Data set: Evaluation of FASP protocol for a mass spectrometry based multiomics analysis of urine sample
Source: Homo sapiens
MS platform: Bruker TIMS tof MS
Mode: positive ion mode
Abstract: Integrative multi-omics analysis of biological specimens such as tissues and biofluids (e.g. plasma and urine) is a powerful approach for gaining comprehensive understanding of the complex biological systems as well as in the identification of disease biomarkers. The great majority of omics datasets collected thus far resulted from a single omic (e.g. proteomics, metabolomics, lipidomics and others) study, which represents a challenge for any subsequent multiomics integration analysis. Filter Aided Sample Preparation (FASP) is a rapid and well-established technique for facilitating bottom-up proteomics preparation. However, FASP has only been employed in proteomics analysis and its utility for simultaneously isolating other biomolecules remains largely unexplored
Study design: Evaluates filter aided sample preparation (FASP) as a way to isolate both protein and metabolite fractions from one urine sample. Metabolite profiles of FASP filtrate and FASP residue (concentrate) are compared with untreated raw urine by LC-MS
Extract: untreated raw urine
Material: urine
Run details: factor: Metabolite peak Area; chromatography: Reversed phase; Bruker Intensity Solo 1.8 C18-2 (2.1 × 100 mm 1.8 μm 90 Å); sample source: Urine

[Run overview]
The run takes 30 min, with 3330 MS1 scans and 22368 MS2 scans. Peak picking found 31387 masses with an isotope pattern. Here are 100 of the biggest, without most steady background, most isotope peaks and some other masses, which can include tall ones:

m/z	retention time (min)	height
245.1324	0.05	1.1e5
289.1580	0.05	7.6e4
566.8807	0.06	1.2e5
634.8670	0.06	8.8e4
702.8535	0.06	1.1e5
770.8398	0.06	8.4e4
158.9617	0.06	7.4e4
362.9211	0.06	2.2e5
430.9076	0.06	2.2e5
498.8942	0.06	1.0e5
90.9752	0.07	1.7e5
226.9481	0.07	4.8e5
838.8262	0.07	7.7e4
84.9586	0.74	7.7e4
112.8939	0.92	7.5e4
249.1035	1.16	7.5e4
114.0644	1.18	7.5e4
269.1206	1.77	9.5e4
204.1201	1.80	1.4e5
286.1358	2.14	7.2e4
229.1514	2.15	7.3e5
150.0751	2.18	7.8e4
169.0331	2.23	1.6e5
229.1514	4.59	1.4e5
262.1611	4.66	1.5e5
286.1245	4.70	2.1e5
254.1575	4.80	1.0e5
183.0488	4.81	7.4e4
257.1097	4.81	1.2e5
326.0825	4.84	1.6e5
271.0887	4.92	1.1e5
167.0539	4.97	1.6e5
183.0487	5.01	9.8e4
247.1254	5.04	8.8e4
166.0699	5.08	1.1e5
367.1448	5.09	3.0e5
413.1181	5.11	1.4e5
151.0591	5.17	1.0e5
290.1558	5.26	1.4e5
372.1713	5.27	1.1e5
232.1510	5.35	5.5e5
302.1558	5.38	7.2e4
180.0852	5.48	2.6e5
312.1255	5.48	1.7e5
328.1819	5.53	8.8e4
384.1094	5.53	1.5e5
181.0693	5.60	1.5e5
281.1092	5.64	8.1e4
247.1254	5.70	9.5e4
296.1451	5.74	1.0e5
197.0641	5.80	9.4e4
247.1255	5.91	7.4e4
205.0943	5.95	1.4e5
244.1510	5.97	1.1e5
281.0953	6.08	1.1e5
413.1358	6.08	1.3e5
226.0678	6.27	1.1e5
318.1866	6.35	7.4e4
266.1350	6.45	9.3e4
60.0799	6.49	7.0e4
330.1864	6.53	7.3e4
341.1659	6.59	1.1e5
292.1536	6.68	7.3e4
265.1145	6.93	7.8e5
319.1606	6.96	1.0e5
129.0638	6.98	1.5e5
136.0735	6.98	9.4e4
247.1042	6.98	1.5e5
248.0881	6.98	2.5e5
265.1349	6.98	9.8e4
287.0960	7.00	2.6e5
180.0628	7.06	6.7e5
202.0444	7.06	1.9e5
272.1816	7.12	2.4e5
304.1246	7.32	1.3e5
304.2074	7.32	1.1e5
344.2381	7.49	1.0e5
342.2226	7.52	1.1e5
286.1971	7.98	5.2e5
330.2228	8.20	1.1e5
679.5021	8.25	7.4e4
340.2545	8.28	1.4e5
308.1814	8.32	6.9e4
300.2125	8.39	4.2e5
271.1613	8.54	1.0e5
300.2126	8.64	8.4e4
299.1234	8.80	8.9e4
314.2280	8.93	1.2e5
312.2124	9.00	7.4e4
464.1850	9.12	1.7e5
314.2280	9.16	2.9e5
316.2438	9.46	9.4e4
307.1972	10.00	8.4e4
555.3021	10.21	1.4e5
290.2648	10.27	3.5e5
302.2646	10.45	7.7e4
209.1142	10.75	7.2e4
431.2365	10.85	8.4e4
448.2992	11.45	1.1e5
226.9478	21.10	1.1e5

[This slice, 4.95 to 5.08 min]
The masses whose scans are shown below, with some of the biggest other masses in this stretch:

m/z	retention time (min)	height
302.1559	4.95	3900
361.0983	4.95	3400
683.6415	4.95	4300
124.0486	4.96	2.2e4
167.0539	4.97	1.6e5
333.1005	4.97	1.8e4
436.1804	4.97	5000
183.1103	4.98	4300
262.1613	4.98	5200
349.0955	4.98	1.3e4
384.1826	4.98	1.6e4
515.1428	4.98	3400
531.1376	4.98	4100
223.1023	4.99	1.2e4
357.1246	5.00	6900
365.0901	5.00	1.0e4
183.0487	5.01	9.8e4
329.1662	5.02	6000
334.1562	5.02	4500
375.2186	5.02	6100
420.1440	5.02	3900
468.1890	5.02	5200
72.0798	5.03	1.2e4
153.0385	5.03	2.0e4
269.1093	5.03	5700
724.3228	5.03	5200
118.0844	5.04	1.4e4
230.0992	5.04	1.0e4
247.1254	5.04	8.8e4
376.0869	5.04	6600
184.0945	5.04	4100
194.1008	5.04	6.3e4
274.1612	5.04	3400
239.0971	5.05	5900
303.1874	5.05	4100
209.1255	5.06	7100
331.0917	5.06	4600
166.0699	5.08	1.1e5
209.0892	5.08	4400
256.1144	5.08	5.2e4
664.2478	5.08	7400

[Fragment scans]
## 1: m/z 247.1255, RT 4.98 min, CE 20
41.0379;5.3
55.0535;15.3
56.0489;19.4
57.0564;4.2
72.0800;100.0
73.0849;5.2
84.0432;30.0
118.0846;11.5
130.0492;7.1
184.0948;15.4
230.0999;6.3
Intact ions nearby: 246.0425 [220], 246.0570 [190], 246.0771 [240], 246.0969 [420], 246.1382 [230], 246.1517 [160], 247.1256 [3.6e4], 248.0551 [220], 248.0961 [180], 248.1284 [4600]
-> [M+H]+ of C10H18N2O5; best candidate, uncertain: gamma-glutamylvaline, CC(C)C(NC(=O)CCC(N)C(=O)O)C(=O)O. Confidence 0.69.
Peak formulas, by exact mass:
230.0999 = C10H16NO5+ (loss of NH3)
184.0948 = C9H14NO3+ (loss of CH5NO2)
130.0492 = C5H8NO3+
118.0846 = C5H12NO2+
84.0432 = C4H6NO+
72.0800 = C4H10N+
56.0489 = C3H6N+
55.0535 = C4H7+
41.0379 = C3H5+
Chance of each structure for C10H18N2O5 [M+H]+:
gamma-glutamylvaline, CC(C)C(NC(=O)CCC(N)C(=O)O)C(=O)O: 0.69
not listed: 0.31

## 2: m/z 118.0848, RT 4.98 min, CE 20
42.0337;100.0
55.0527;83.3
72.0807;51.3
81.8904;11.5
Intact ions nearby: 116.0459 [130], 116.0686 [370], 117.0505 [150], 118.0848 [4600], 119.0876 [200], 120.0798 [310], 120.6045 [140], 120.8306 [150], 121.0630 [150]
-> Appears at about the same time as scan 1, whose fragments include this mass, so it may be a piece broken off in the ion source. Going by this scan only: The ion is C5H12NO2+. Confidence 0.99. Class: Carboxylic acids and derivatives. Possibly formed in the source.
Peak formulas, by exact mass:
72.0807 = C4H10N+ (loss of CH2O2)
55.0527 = C4H7+ (loss of CH5NO2)
42.0337 = C2H4N+ (loss of C3H8O2)

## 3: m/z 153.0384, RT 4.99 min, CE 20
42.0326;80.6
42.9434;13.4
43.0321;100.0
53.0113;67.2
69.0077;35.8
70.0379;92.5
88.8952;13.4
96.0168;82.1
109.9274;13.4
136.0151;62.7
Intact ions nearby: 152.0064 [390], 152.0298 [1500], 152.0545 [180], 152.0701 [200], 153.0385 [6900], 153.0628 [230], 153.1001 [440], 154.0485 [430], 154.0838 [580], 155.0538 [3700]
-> Ion formula probably C5H5N4O2+. Confidence 0.66.
Peak formulas, by exact mass:
96.0168 = C3H2N3O+ (loss of C2H3NO)
69.0077 = C2HN2O+ (loss of C3H4N2O)
53.0113 = C2HN2+
42.0326 = C2H4N+

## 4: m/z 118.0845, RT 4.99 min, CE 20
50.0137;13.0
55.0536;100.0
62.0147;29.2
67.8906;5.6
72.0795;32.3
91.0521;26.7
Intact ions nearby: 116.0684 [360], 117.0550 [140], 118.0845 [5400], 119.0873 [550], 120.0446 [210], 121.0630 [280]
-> Appears at about the same time as scan 1, which has this ion among its fragments, so it may be a piece broken off in the ion source. From this scan alone: The ion is C5H12NO2+. Possibly formed in the source. Confidence 0.92.
Peak formulas, by exact mass:
72.0795 = C4H10N+ (loss of CH2O2)
55.0536 = C4H7+ (loss of CH5NO2)

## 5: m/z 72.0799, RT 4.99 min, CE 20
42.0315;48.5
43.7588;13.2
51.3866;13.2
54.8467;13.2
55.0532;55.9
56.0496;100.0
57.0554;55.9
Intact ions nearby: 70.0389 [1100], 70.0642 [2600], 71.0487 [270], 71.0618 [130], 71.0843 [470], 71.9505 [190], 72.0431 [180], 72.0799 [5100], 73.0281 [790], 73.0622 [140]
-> Comes out with scan 1, whose fragments include this mass, so it may be a piece broken off in the ion source. From this scan alone: The ion is C4H10N+. Possibly formed in the source. Confidence 0.97.
Peak formulas, by exact mass:
56.0496 = C3H6N+ (loss of CH4)
55.0532 = C4H7+ (loss of NH3)

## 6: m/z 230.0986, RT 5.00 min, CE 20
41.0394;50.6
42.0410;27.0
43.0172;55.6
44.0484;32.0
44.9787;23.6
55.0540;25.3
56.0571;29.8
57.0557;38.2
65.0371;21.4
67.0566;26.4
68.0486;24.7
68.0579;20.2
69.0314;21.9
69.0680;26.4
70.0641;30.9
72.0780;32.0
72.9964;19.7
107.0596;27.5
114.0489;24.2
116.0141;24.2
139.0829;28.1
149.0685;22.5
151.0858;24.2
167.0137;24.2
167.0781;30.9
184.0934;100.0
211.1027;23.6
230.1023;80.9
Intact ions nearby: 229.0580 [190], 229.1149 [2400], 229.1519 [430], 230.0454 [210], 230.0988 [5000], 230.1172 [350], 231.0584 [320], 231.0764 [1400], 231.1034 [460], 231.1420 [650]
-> Elutes with scan 1, and together they fit one molecule, C10H18N2O5, as [M+H]+ there and [M+H-NH3]+ here. That would make the ion C10H16NO5+.
Peak formulas, by exact mass:
230.1023 = precursor
70.0641 = C4H8N+
69.0680 = C5H9+
69.0314 = C4H5O+
68.0486 = C4H6N+
65.0371 = C5H5+
55.0540 = C4H7+
44.0484 = C2H6N+
43.0172 = C2H3O+
41.0394 = C3H5+

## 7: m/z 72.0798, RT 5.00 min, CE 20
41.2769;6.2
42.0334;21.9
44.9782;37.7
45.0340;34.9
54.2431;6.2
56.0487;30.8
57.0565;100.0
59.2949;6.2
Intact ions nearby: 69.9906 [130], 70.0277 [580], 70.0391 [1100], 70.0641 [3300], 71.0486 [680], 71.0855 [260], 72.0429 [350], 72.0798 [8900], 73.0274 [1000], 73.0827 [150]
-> Comes out with scan 1, whose fragments include this mass, so it may be a piece formed before the scan. Without that clue: Ion formula probably C4H10N+. Confidence 0.64.
Peak formulas, by exact mass:
56.0487 = C3H6N+ (loss of CH4)
42.0334 = C2H4N+ (loss of C2H6)

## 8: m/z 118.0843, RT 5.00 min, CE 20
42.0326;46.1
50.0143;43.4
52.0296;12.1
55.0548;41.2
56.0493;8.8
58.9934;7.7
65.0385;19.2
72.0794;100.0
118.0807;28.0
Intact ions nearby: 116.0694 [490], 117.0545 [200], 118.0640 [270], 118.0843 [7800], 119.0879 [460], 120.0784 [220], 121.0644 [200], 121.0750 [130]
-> Elutes with scan 1, whose fragments include this mass, so it may be a piece broken off in the ion source. From this scan alone: The ion is C5H12NO2+. Possibly formed in the source. Confidence 0.99.
Peak formulas, by exact mass:
72.0794 = C4H10N+ (loss of CH2O2)
65.0385 = C5H5+ (loss of 2 H2O + NH3)
56.0493 = C3H6N+ (loss of C2H6O2)
55.0548 = C4H7+ (loss of CH5NO2)
42.0326 = C2H4N+ (loss of C3H8O2)

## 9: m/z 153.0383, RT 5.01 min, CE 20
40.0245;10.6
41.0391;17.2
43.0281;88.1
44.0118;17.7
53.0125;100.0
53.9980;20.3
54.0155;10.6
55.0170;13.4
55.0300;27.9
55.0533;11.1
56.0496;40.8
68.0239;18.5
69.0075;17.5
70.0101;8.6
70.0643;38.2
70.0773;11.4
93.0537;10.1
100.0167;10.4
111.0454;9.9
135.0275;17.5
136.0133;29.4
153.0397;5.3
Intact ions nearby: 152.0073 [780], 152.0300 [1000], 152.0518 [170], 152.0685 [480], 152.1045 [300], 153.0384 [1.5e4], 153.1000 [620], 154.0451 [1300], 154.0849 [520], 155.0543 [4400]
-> Ion formula probably C5H5N4O2+. Confidence 0.63.
Peak formulas, by exact mass:
153.0397 = precursor
69.0075 = C2HN2O+ (loss of C3H4N2O)
55.0300 = C2H3N2+ (loss of C3H2N2O2)
53.9980 = C2NO+ (loss of C3H5N3O)
53.0125 = C2HN2+
44.0118 = CH2NO+
41.0391 = C3H5+

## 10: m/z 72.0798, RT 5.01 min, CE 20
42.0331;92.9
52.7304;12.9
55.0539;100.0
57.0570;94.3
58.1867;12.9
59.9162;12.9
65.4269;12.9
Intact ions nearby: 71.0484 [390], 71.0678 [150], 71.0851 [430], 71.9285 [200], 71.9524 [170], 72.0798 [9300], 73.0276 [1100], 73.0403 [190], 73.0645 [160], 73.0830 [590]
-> Appears at about the same time as scan 1, which has this ion among its fragments, so it may be a piece formed before the scan. Going by this scan only: The ion is C4H10N+. Confidence 1.00.
Peak formulas, by exact mass:
55.0539 = C4H7+ (loss of NH3)
42.0331 = C2H4N+ (loss of C2H6)

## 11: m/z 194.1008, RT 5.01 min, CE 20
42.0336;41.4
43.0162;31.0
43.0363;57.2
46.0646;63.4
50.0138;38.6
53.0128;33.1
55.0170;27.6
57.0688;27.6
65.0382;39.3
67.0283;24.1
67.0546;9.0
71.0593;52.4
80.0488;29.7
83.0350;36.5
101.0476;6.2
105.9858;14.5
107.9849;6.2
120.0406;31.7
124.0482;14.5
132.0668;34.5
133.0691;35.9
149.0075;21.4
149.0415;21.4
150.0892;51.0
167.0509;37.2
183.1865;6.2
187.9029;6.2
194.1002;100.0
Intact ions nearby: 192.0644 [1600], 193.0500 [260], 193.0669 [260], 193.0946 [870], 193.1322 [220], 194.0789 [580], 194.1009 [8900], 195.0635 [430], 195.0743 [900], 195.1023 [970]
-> Ion formula probably C8H12N5O+. A better scan would help confirm this. Confidence 0.72.
Peak formulas, by exact mass:
124.0482 = C5H6N3O+ (loss of C3H6N2)
80.0488 = C5H6N+
71.0593 = C3H7N2+
67.0546 = C5H7+
67.0283 = C3H3N2+
65.0382 = C5H5+
57.0688 = C4H9+
55.0170 = C3H3O+
53.0128 = C2HN2+
46.0646 = C2H8N+
42.0336 = C2H4N+
Chance of each structure for C8H11N5O [M+H]+:
CN(C)c1nc(O)c2c(ncn2C)n1: 0.29
2-(dimethylamino)-9-methyl-1H-purin-6-one, CN(C)c1nc2c(ncn2C)c(=O)[nH]1: 0.05
not listed: 0.66

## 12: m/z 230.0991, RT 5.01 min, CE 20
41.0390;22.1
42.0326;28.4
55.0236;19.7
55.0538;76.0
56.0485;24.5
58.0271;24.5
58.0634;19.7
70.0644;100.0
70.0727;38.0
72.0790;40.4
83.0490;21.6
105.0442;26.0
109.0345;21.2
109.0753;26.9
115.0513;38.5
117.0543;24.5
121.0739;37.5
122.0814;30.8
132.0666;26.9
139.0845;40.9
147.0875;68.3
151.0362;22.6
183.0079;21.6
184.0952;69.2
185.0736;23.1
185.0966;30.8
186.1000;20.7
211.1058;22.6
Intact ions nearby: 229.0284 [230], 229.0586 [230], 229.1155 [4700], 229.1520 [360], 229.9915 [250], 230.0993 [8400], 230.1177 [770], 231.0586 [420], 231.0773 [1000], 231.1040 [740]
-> Appears at about the same time as scan 1, and together they fit one molecule, C10H18N2O5, as [M+H]+ there and [M+H-NH3]+ here. The ion is then C10H16NO5+.
Peak formulas, by exact mass:
184.0952 = C9H14NO3+ (loss of CH2O2)
132.0666 = C5H10NO3+ (loss of C5H6O2)
122.0814 = C4H12NO3+
117.0543 = C5H9O3+
83.0490 = C5H7O+
72.0790 = C4H10N+
70.0644 = C4H8N+
58.0634 = C3H8N+
58.0271 = C2H4NO+
56.0485 = C3H6N+
55.0538 = C4H7+
42.0326 = C2H4N+
41.0390 = C3H5+

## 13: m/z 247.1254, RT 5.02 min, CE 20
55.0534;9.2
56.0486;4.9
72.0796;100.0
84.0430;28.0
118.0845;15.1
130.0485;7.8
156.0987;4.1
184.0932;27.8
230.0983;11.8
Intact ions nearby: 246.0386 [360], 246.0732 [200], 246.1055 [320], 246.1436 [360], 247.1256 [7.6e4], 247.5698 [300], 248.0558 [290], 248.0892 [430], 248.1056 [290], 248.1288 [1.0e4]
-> The ion is C10H19N2O5+. Confidence 1.00.
Peak formulas, by exact mass:
130.0485 = C5H8NO3+
118.0845 = C5H12NO2+
84.0430 = C4H6NO+
72.0796 = C4H10N+
56.0486 = C3H6N+
55.0534 = C4H7+

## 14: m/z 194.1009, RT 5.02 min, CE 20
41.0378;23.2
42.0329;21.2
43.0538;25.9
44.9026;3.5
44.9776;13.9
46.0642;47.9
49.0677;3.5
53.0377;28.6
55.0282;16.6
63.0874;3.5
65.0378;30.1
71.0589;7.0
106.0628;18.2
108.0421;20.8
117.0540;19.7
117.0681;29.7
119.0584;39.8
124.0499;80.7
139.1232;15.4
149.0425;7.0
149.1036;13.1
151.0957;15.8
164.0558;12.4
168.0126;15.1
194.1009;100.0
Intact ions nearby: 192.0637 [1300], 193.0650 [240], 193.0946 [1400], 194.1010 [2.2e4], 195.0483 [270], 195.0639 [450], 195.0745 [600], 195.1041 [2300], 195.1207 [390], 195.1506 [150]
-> Ion formula probably C8H12N5O+. A better scan would help confirm this. Confidence 0.72.
Peak formulas, by exact mass:
194.1009 = precursor
164.0558 = C6H6N5O+ (loss of C2H6)
151.0957 = C7H11N4+ (loss of HNCO)
124.0499 = C5H6N3O+ (loss of C3H6N2)
119.0584 = C7H7N2+ (loss of CH5N3O)
71.0589 = C3H7N2+
65.0378 = C5H5+
55.0282 = C2H3N2+
53.0377 = C4H5+
46.0642 = C2H8N+
43.0538 = C3H7+
42.0329 = C2H4N+
41.0378 = C3H5+
Chance of each structure for C8H11N5O [M+H]+:
CN(C)c1nc(O)c2c(ncn2C)n1: 0.29
2-(dimethylamino)-9-methyl-1H-purin-6-one, CN(C)c1nc2c(ncn2C)c(=O)[nH]1: 0.05
not listed: 0.66

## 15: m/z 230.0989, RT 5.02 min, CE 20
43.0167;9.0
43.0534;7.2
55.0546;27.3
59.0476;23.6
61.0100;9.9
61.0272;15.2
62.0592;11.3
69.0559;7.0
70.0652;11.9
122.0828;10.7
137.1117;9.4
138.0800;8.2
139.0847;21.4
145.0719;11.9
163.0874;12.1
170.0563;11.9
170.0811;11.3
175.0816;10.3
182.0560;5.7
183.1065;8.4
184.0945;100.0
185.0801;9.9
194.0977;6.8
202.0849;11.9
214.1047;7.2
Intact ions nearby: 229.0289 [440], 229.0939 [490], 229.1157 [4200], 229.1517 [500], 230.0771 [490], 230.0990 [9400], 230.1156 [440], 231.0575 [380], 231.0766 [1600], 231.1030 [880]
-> Appears at about the same time as scan 1, and the two masses fit one molecule, C10H18N2O5, as [M+H]+ there and [M+H-NH3]+ here. So this ion is probably C10H16NO5+.
Peak formulas, by exact mass:
185.0801 = C9H13O4+ (loss of CH3NO)
184.0945 = C9H14NO3+ (loss of CH2O2)
170.0811 = C8H12NO3+ (loss of C2H4O2)
70.0652 = C4H8N+
62.0592 = C2H8NO+
61.0272 = C2H5O2+
59.0476 = C3H7O+
55.0546 = C4H7+
43.0534 = C3H7+
43.0167 = C2H3O+

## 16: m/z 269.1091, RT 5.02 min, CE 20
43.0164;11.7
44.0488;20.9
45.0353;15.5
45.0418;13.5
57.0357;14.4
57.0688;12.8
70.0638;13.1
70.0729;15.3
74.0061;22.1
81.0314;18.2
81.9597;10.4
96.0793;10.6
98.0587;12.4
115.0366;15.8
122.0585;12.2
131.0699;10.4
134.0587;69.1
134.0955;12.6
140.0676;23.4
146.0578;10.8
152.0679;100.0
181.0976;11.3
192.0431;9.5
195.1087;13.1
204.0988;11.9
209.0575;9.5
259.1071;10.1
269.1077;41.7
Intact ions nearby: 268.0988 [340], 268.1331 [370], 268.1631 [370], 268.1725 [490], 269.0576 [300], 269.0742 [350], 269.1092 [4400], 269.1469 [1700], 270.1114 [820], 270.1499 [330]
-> Comes out with scan 1, and the two masses fit one molecule, C10H18N2O5, as [M+H]+ there and [M+Na]+ here. [M+Na]+ of C10H18N2O5; best candidate, uncertain: gamma-glutamylvaline, CC(C)C(NC(=O)CCC(N)C(=O)O)C(=O)O. This ion alone may not settle the call. Confidence 0.65.
Peak formulas, by exact mass:
269.1077 = precursor
195.1087 = C8H16N2NaO2+ (loss of C2H2O3)
181.0976 = C9H13N2O2+
152.0679 = C6H11NNaO2+
140.0676 = C5H11NNaO2+
134.0955 = C9H12N+
131.0699 = C6H11O3+
70.0638 = C4H8N+
57.0688 = C4H9+
44.0488 = C2H6N+
43.0164 = C2H3O+

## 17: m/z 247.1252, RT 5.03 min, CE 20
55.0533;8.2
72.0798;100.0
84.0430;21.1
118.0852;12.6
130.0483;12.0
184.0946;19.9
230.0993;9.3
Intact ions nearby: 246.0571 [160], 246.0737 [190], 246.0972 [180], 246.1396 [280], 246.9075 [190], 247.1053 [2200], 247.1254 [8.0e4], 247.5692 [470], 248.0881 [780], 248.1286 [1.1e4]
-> Likely gamma-glutamylvaline, CC(C)C(NC(=O)CCC(N)C(=O)O)C(=O)O (C10H18N2O5, [M+H]+). Confidence 0.71.
Peak formulas, by exact mass:
230.0993 = C10H16NO5+ (loss of NH3)
184.0946 = C9H14NO3+ (loss of CH5NO2)
130.0483 = C5H8NO3+ from *C(=O)CCC(N)C(=O)O
118.0852 = C5H12NO2+ from *NC(C(=O)O)C(C)C
84.0430 = C4H6NO+
72.0798 = C4H10N+ valine immonium
55.0533 = C4H7+
Chance of each structure for C10H18N2O5 [M+H]+:
gamma-glutamylvaline, CC(C)C(NC(=O)CCC(N)C(=O)O)C(=O)O: 0.71
2-amino-5-[[(1S)-1-carboxybutyl]amino]-5-oxopentanoic acid, CCCC(NC(=O)CCC(N)C(=O)O)C(=O)O: 0.04
not listed: 0.25

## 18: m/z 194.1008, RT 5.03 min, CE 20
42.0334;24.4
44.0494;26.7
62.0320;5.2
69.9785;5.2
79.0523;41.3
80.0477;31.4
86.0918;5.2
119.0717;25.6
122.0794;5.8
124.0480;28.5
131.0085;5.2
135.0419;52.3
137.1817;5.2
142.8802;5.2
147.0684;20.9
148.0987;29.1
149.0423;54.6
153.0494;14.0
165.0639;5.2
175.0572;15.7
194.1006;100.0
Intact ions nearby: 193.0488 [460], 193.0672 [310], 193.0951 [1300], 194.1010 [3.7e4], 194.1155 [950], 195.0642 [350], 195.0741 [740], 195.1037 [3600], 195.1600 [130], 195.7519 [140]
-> Ion formula probably C8H12N5O+. A better scan would help confirm this.

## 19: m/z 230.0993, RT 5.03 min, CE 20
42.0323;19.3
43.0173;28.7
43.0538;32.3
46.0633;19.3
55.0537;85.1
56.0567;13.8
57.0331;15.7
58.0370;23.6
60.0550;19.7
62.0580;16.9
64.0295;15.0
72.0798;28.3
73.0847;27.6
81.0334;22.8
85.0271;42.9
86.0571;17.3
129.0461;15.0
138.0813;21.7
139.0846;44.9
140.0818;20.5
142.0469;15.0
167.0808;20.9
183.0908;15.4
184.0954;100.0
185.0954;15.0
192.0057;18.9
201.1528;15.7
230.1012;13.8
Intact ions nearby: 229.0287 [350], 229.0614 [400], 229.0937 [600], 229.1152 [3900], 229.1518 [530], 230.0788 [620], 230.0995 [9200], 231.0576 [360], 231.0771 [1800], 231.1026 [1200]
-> Elutes with scan 17, and together they fit one molecule, C10H18N2O5, as [M+H]+ there and [M+H-NH3]+ here. So this ion is probably C10H16NO5+.
Peak formulas, by exact mass:
230.1012 = precursor
184.0954 = C9H14NO3+ (loss of CH2O2)
85.0271 = C4H5O2+
81.0334 = C5H5O+
72.0798 = C4H10N+
62.0580 = C2H8NO+
57.0331 = C3H5O+
55.0537 = C4H7+
46.0633 = C2H8N+
43.0538 = C3H7+
43.0173 = C2H3O+
42.0323 = C2H4N+

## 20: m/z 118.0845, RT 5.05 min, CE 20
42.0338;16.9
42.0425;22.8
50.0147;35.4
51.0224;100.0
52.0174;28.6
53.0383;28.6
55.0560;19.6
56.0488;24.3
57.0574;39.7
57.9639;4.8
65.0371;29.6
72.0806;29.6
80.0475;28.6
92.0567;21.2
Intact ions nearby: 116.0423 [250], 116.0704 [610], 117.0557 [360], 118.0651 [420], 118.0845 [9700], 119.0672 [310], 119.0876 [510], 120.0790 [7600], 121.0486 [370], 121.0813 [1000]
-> Elutes with scan 17, whose fragments include this mass, so it may be a piece broken off in the ion source. Without that clue: The ion is C5H12NO2+. Possibly formed in the source. Confidence 0.94.
Peak formulas, by exact mass:
72.0806 = C4H10N+ (loss of CH2O2)
65.0371 = C5H5+ (loss of 2 H2O + NH3)
56.0488 = C3H6N+ (loss of C2H6O2)
53.0383 = C4H5+
52.0174 = C3H2N+
51.0224 = C4H3+
42.0338 = C2H4N+ (loss of C3H8O2)

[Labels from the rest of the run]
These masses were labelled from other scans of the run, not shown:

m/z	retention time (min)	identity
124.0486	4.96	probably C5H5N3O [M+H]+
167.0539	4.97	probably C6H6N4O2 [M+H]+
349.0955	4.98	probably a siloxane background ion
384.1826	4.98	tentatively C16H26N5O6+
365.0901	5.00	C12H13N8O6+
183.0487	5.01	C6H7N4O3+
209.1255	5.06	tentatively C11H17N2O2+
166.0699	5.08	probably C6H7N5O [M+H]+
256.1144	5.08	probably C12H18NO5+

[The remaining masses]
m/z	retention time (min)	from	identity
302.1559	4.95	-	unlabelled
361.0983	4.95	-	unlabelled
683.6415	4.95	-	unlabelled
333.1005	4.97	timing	probably [2M+H]+ of the molecule that gives 167.0539 (C6H6N4O2)
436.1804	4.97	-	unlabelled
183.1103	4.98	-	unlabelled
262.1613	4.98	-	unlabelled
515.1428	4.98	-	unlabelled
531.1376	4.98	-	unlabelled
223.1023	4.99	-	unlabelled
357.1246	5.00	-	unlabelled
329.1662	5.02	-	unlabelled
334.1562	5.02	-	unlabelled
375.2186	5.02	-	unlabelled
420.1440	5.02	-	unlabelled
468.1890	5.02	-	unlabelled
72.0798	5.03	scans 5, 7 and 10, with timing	C4H10N+, probably an in-source fragment of the molecule that gives 247.1254 (likely gamma-glutamylvaline)
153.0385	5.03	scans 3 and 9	tentatively C5H5N4O2+
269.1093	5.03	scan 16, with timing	probably [M+Na]+ of the molecule that gives 247.1254 (likely gamma-glutamylvaline)
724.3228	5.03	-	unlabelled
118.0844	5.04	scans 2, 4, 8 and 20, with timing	C5H12NO2+, probably an in-source fragment of the molecule that gives 247.1254 (likely gamma-glutamylvaline)
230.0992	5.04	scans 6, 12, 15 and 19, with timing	probably [M+H-NH3]+ of the molecule that gives 247.1254 (likely gamma-glutamylvaline)
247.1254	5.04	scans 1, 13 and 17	likely gamma-glutamylvaline, C10H18N2O5 [M+H]+
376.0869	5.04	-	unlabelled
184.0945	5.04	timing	probably an in-source fragment of the molecule that gives 247.1254 (likely gamma-glutamylvaline)
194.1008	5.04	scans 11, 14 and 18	tentatively C8H12N5O+
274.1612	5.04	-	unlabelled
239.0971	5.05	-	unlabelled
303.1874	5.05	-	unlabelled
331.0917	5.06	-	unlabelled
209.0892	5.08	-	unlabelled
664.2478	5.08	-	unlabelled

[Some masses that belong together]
- At 4.97 min, 2 masses probably come from one molecule, C6H6N4O2: 167.0539 [M+H]+ and 333.1005 [2M+H]+.
- At 5.04 min, 6 masses probably come from one molecule, likely gamma-glutamylvaline (C10H18N2O5): 247.1254 [M+H]+, 269.1093 [M+Na]+, 230.0992 [M+H-NH3]+, 72.0798 fragment, 118.0844 fragment and 184.0945 fragment.